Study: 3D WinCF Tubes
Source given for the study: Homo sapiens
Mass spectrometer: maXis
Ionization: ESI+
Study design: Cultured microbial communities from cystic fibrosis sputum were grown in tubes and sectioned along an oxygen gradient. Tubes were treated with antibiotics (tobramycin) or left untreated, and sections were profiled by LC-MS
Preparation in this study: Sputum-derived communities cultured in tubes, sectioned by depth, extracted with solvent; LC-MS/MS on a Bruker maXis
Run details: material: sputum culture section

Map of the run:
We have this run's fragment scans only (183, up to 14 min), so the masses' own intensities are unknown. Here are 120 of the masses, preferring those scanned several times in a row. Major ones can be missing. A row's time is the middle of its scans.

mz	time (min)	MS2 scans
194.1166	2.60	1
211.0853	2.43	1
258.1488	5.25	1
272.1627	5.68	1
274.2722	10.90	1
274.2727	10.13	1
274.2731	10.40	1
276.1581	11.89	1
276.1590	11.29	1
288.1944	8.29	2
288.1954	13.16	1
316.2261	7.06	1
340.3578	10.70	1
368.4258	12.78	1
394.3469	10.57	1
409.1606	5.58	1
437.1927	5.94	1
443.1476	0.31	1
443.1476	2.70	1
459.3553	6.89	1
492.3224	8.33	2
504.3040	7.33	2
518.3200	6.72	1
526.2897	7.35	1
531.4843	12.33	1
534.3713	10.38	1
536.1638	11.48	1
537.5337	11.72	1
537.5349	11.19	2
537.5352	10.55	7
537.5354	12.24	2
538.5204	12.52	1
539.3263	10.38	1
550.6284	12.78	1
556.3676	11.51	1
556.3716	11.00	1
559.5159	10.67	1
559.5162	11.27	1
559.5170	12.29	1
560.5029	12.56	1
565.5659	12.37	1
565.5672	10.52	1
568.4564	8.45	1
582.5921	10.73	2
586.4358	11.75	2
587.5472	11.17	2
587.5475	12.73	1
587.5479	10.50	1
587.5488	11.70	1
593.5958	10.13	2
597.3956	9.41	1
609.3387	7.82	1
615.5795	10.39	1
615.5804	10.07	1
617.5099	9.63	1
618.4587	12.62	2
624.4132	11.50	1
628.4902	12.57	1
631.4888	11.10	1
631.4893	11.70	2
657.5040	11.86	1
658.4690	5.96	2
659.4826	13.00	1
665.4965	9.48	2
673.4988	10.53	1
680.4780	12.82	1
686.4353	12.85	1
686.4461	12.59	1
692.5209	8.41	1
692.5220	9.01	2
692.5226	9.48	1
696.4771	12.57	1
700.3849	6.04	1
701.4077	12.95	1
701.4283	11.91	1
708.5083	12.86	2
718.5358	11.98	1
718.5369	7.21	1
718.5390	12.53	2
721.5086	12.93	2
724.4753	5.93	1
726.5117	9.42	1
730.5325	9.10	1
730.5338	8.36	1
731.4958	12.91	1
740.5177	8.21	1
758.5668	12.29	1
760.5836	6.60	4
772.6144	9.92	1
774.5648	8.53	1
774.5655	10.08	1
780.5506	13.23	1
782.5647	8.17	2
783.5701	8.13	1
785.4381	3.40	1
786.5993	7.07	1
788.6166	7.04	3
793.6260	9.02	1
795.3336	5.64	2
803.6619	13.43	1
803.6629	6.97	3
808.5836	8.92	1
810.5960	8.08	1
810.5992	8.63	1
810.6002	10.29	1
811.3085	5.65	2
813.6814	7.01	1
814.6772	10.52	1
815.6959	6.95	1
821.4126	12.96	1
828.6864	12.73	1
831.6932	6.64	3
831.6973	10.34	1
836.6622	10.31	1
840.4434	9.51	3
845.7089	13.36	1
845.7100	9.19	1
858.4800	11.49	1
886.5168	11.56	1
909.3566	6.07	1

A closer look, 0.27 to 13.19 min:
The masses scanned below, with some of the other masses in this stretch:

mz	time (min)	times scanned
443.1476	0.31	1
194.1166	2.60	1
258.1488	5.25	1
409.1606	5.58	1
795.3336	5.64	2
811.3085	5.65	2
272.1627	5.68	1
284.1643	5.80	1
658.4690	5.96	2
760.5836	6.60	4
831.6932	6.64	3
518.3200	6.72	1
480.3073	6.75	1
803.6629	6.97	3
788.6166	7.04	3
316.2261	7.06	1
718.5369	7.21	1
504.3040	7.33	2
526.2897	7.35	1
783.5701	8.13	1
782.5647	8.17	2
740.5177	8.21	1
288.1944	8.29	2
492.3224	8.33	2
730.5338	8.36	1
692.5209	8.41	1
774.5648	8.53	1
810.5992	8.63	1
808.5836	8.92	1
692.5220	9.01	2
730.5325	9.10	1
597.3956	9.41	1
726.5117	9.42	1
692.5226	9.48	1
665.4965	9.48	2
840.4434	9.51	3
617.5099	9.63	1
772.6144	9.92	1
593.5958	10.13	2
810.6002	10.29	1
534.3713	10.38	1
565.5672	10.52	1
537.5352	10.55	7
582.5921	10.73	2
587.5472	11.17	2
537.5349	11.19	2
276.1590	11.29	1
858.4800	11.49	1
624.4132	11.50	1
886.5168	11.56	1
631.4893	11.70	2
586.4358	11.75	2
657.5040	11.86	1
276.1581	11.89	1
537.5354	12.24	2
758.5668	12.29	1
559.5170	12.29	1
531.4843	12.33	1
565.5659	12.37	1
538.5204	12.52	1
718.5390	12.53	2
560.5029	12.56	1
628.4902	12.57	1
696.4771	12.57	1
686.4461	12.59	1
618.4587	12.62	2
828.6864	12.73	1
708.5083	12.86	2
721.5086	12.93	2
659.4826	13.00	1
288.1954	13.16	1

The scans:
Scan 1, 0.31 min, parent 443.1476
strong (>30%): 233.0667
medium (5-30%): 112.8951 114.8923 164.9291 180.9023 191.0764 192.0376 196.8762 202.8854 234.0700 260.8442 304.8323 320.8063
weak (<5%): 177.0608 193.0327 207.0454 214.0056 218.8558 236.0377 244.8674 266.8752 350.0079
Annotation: [2M+Na]+ of C13H10N2O, probably Pyocyanin, C[n+]1c2ccccc2nc2c([O-])cccc21. Estimated probability 0.83. Class: Diazanaphthalenes. This ion alone may not settle the call.
Assigned peaks:
m/z 233.0667 C13H10N2NaO+

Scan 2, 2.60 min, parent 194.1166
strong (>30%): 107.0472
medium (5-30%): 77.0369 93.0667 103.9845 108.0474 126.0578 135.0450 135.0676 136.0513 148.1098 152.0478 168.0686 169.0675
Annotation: Ion formula probably C11H16NO2+. The call may need more than this one scan. Some main peaks are unassigned, so the spectrum may be mixed.

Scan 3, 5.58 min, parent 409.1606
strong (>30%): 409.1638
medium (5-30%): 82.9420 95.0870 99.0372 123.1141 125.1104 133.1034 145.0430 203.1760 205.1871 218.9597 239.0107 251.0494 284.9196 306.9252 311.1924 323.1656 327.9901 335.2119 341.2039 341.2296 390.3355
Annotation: Ion formula probably C22H26NaO6+. This scan alone may not settle the call. Some main peaks are unassigned, so the spectrum may be mixed.

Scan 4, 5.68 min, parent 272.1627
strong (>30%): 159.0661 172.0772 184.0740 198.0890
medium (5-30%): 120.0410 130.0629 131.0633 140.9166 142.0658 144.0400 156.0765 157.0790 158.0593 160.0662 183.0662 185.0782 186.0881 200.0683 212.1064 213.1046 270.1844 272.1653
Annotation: Candidate ion formulas, none certain: C17H22NO2+ 0.46. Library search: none.

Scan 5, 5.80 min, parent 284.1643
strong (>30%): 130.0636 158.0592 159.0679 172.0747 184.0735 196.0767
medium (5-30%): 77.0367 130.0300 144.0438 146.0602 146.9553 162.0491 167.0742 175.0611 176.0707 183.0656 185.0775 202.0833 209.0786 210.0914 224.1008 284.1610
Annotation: Ion C18H22NO2+; neutral C18H21NO2, RDBE 9; structure open.
Assigned peaks:
m/z 130.0636 C9H8N+
m/z 144.0438 C9H6NO+
m/z 146.0602 C9H8NO+
m/z 158.0592 C10H8NO+
m/z 172.0747 C11H10NO+
m/z 176.0707 C10H10NO2+
m/z 196.0767 C13H10NO+ loss of C5H12O
m/z 210.0914 C14H12NO+ loss of C4H10O
m/z 284.1610 C18H22NO2+ (precursor)

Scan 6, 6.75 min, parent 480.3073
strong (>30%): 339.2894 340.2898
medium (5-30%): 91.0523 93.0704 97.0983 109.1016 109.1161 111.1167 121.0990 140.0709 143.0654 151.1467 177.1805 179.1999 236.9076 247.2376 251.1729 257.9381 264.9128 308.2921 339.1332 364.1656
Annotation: The ion is C23H47NO7P+. Estimated probability 0.96. Class: Glycerophospholipids.
Assigned peaks:
m/z 93.0704 C7H9+
m/z 109.1016 C8H13+
m/z 111.1167 C8H15+
m/z 140.0709 C7H10NO2+
m/z 151.1467 C11H19+
m/z 308.2921 C20H38NO+
m/z 339.2894 C21H39O3+

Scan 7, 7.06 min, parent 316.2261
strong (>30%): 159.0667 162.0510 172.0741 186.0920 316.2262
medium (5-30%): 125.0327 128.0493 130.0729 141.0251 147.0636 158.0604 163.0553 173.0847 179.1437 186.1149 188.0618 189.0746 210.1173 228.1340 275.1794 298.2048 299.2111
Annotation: C20H30NO2+; most likely C20H29NO2 as [M+H]+. No structure assigned. Estimated probability 0.82. Class: Quinolines and derivatives.
Assigned peaks:
m/z 128.0493 C9H6N+
m/z 158.0604 C10H8NO+
m/z 172.0741 C11H10NO+
m/z 179.1437 C12H19O+
m/z 186.0920 C12H12NO+
m/z 316.2262 C20H30NO2+ (precursor)

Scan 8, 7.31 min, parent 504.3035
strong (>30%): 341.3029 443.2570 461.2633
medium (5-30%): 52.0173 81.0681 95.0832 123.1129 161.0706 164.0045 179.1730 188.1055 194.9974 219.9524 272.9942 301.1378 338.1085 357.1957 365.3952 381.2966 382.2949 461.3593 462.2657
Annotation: Probably LPE 18:0, C23H48NO7P, as [M+Na]+. Estimated probability 0.74.
Assigned peaks:
m/z 52.0173 C3H2N+
m/z 301.1378 C11H26O7P+
m/z 341.3029 C21H41O3+
m/z 381.2966 C21H42NaO4+
m/z 461.2633 C21H43NaO7P+ loss of C2H5N

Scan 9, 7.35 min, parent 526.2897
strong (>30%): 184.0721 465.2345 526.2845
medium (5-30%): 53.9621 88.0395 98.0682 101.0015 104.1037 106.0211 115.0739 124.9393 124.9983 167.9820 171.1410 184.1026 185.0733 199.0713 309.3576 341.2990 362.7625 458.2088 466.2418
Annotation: Comes out with scan 8, and together they fit one molecule, C23H48NO7P, as [M+Na]+ there and [M+2Na-H]+ here. From this scan alone: Low-mass fragments fit 88.0395 C3H6NO2+. No formula scored well. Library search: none.

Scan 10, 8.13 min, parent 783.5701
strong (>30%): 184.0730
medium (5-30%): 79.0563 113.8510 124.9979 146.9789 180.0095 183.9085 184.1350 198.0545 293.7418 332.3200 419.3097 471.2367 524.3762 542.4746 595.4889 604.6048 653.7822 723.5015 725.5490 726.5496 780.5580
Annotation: A weak lead: PC 36:4, C44H80NO8P, [M+H]+. What was isolated is the M+1 isotope of that ion. Estimated probability 0.50.

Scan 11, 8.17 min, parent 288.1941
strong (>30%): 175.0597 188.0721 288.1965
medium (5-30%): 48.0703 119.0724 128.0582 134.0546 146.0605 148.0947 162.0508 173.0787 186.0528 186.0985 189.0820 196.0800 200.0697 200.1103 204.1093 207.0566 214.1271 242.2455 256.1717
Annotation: Ion formula probably C18H26NO2+. Some main peaks are unassigned, so the spectrum may be mixed.

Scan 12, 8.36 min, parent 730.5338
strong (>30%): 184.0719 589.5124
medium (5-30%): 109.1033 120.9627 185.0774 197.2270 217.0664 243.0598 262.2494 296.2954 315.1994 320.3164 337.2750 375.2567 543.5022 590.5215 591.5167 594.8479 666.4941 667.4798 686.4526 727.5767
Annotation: Ion formula probably C40H77NO8P+. Estimated probability 0.74. Class: Glycerophospholipids.
Assigned peaks:
m/z 197.2270 C14H29+
m/z 243.0598 C7H16O7P+
m/z 296.2954 C19H38NO+
m/z 590.5215 C34H73NO4P+

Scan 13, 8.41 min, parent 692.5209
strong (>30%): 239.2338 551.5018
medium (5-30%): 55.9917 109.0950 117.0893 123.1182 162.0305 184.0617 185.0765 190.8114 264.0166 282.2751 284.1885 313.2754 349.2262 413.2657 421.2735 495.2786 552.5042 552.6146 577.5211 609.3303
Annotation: phosphatidylethanolamine; PE 32:0; C37H74NO8P; [M+H]+. Sum composition; the individual chains are not resolved.
Assigned peaks:
m/z 117.0893 C6H13O2+
m/z 162.0305 C5H9NO3P+
m/z 413.2657 C19H42O7P+
m/z 421.2735 C21H42O6P+
m/z 551.5018 C35H67O4+

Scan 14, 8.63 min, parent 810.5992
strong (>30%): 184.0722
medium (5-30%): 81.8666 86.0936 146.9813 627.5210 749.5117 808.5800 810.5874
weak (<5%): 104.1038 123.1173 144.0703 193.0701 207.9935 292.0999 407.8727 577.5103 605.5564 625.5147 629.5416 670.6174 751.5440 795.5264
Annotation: C46H85NO8P+; most likely C46H84NO8P as [M+H]+. No structure assigned. Estimated probability 0.94. Class: Glycerophospholipids.
Assigned peaks:
m/z 123.1173 C9H15+
m/z 605.5564 C36H78O4P+

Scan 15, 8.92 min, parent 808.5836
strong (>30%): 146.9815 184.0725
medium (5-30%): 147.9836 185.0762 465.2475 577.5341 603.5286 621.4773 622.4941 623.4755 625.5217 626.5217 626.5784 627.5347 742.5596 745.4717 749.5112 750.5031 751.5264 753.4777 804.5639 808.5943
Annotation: Probably PC 38:5, C46H82NO8P, as [M+H]+. Estimated probability 0.86.
Assigned peaks:
m/z 622.4941 C37H69NO4P+
m/z 623.4755 C37H68O5P+
m/z 625.5217 C41H69O4+
m/z 626.5217 C37H73NO4P+
m/z 627.5347 C41H71O4+
m/z 749.5112 C43H74O8P+ loss of C3H9N
m/z 750.5031 C42H73NO8P+ loss of C4H10
m/z 751.5264 C43H76O8P+ loss of C3H7N

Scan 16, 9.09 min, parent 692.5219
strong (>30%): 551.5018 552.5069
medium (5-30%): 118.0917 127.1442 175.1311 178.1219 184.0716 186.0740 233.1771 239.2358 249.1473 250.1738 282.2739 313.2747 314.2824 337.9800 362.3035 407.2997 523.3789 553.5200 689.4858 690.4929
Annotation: The ion is C37H75NO8P+. Estimated probability 1.00. Class: Glycerophospholipids.
Assigned peaks:
m/z 175.1311 C9H19O3+
m/z 178.1219 C11H16NO+
m/z 239.2358 C16H31O+
m/z 249.1473 C15H21O3+
m/z 314.2824 C22H36N+
m/z 362.3035 C23H40NO2+
m/z 551.5018 C35H67O4+
m/z 553.5200 C35H69O4+

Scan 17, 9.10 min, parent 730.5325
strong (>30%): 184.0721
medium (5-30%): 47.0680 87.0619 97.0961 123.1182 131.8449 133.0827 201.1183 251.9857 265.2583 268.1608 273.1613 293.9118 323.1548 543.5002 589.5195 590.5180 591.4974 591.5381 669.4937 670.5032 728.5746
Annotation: Ion formula probably C40H77NO8P+. Estimated probability 0.51.
Assigned peaks:
m/z 589.5195 C38H69O4+
m/z 591.4974 C37H67O5+

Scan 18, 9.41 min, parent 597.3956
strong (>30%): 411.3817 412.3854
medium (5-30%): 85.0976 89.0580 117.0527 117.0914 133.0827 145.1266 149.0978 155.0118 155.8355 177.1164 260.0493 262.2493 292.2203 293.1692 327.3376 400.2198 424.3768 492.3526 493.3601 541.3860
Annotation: Ion formula probably C29H59NO9P+. What was isolated is the M+1 isotope of that ion.

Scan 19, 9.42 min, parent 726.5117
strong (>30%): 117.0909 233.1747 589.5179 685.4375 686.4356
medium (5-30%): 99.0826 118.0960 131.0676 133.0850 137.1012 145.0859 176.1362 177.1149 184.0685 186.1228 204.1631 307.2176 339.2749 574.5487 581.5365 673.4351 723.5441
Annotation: A weak lead: PC 32:4, C40H72NO8P, [M+H]+. This scan alone may not settle the call. Estimated probability 0.55.
Assigned peaks:
m/z 117.0909 C6H13O2+
m/z 145.0859 C7H13O3+
m/z 233.1747 C12H25O4+
m/z 589.5179 C38H69O4+

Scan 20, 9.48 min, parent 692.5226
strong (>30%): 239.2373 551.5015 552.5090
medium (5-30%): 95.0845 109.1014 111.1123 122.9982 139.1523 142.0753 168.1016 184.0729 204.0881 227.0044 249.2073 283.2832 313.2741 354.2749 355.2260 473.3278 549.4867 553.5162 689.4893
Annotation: The ion is C37H75NO8P+. Estimated probability 1.00. Class: Glycerophospholipids.
Assigned peaks:
m/z 95.0845 C7H11+
m/z 109.1014 C8H13+
m/z 168.1016 C9H14NO2+
m/z 239.2373 C16H31O+
m/z 313.2741 C19H37O3+
m/z 549.4867 C35H65O4+
m/z 551.5015 C35H67O4+
m/z 553.5162 C35H69O4+

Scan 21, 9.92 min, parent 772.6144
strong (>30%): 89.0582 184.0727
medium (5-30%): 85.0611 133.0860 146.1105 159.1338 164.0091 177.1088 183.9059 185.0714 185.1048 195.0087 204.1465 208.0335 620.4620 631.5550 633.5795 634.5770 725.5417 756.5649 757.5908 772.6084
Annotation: A weak lead: PC O-36:2, C44H86NO7P, [M+H]+. This scan alone may not settle the call. Estimated probability 0.62.
Assigned peaks:
m/z 164.0091 C4H7NO4P+
m/z 620.4620 C33H67NO7P+
m/z 633.5795 C41H77O4+
m/z 634.5770 C40H76NO4+

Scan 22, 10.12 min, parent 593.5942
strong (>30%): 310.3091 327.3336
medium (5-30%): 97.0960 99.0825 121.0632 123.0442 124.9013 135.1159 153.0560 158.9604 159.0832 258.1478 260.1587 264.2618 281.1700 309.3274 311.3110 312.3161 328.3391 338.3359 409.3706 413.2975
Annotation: Ion formula probably C38H77N2O2+.

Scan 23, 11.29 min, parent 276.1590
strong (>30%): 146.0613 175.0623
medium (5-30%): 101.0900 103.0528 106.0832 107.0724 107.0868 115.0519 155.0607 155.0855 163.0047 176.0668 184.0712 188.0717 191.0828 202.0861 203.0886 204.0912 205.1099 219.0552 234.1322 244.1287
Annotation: Ion formula probably C16H22NO3+.

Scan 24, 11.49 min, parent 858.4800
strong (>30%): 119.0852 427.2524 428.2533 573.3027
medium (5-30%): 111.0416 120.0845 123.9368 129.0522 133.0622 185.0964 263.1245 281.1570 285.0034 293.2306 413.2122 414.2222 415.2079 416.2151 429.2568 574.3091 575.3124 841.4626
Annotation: Low-mass fragments fit 119.0852 C9H11+. No formula scored well. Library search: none.

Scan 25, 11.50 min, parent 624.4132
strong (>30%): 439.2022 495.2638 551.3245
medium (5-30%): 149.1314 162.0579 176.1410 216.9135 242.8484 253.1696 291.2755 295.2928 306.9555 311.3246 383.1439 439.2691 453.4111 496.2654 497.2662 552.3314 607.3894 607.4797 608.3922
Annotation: Candidate ion formulas, none certain: C31H64NO7P2+ 0.12. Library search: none.

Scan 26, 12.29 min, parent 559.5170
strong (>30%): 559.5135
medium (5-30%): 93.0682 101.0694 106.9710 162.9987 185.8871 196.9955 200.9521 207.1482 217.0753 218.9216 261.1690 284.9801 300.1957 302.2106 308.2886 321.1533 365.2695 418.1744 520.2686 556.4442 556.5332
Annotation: Ion formula probably C34H68N2NaO2+. This ion alone may not settle the call.

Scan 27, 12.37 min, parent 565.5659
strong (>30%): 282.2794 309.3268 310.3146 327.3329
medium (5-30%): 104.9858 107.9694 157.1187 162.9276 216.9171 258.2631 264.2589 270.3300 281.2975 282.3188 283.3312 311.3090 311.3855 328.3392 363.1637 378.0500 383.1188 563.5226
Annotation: Ion formula probably C36H73N2O2+. Some main peaks are unassigned, so the spectrum may be mixed.

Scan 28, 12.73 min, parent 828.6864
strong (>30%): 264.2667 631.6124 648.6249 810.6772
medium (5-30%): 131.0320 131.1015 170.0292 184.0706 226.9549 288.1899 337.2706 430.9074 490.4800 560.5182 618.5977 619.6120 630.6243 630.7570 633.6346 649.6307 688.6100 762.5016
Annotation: Probably HexCer 42:1;O3, C48H93NO9, as [M+H]+. This scan alone may not settle the call. Estimated probability 0.85.
Assigned peaks:
m/z 131.0320 C5H7O4+
m/z 170.0292 C3H8NO7+
m/z 264.2667 C18H34N+
m/z 337.2706 C21H37O3+
m/z 560.5182 C33H70NO5+
m/z 619.6120 C45H79+
m/z 631.6124 C46H79+
m/z 633.6346 C46H81+
m/z 648.6249 C42H82NO3+
m/z 688.6100 C40H82NO7+
m/z 810.6772 C48H92NO8+ loss of H2O

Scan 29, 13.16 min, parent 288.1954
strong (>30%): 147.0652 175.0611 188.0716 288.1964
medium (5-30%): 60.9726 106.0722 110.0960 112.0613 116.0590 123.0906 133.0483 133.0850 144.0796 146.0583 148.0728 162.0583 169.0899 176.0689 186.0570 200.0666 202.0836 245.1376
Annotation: The ion is C18H26NO2+.

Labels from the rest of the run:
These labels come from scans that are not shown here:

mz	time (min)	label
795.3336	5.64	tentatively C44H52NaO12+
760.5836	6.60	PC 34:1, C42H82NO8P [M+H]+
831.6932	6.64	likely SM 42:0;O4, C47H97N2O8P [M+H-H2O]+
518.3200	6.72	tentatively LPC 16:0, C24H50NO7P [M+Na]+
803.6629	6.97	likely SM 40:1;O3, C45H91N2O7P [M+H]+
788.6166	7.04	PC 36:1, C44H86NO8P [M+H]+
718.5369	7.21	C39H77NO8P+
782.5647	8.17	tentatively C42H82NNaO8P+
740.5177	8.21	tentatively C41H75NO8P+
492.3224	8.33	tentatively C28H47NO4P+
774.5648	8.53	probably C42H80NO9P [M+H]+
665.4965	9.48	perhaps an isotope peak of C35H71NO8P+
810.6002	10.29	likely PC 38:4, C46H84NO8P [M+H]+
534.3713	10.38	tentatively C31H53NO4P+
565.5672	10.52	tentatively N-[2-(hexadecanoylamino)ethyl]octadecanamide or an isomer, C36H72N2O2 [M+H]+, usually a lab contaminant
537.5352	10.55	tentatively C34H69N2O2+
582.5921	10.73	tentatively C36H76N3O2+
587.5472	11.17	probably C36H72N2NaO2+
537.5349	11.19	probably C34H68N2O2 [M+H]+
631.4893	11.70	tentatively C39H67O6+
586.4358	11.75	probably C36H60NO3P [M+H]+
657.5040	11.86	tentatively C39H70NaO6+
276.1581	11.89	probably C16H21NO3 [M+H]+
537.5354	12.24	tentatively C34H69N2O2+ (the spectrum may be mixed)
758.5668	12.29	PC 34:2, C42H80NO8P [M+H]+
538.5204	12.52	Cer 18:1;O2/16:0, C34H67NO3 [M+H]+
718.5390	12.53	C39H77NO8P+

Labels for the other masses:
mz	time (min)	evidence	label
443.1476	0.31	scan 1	likely Pyocyanin, C13H10N2O [2M+Na]+
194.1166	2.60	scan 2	tentatively C11H16NO2+ (the spectrum may be mixed)
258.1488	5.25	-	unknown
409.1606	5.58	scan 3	tentatively C22H26NaO6+ (the spectrum may be mixed)
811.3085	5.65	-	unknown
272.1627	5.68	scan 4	unknown
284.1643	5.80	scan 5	C18H22NO2+
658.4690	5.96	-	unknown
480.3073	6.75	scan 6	C23H47NO7P+
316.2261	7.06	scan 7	probably C20H29NO2 [M+H]+
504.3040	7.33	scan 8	likely LPE 18:0, C23H48NO7P [M+Na]+
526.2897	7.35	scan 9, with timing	probably [M+2Na-H]+ of the molecule that gives 504.3040 (likely LPE 18:0)
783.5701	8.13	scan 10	perhaps an isotope peak of C44H81NO8P+
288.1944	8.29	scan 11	tentatively C18H26NO2+ (the spectrum may be mixed)
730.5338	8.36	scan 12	tentatively C40H77NO8P+
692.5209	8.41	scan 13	PE 32:0, C37H74NO8P [M+H]+
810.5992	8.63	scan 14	probably C46H84NO8P [M+H]+
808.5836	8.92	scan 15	likely PC 38:5, C46H82NO8P [M+H]+
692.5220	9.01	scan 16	C37H75NO8P+
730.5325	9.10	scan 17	tentatively C40H77NO8P+
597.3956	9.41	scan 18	perhaps an isotope peak of C29H59NO9P+
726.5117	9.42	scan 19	tentatively PC 32:4, C40H72NO8P [M+H]+
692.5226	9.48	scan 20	C37H75NO8P+
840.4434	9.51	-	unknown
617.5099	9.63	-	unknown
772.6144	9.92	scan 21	tentatively PC O-36:2, C44H86NO7P [M+H]+
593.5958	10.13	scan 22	tentatively C38H77N2O2+
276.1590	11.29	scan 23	tentatively C16H22NO3+
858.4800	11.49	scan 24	unknown
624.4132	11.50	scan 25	unknown
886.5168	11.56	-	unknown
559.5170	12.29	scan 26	tentatively C34H68N2NaO2+
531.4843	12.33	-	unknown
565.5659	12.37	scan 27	tentatively C36H73N2O2+ (the spectrum may be mixed)
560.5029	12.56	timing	probably [M+Na]+ of the molecule that gives 538.5204 (Cer 18:1;O2/16:0)
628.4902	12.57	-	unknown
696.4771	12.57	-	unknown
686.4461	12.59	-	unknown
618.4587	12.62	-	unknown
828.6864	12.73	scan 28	likely HexCer 42:1;O3, C48H93NO9 [M+H]+
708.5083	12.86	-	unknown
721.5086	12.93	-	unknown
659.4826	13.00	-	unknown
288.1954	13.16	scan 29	probably C18H26NO2+

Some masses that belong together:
- At 7.33 min, 2 masses probably come from one molecule, likely LPE 18:0 (C23H48NO7P): 504.3040 [M+Na]+ and 526.2897 [M+2Na-H]+.
- At 12.52 min, 2 masses probably come from one molecule, Cer 18:1;O2/16:0 (C34H67NO3): 538.5204 [M+H]+ and 560.5029 [M+Na]+.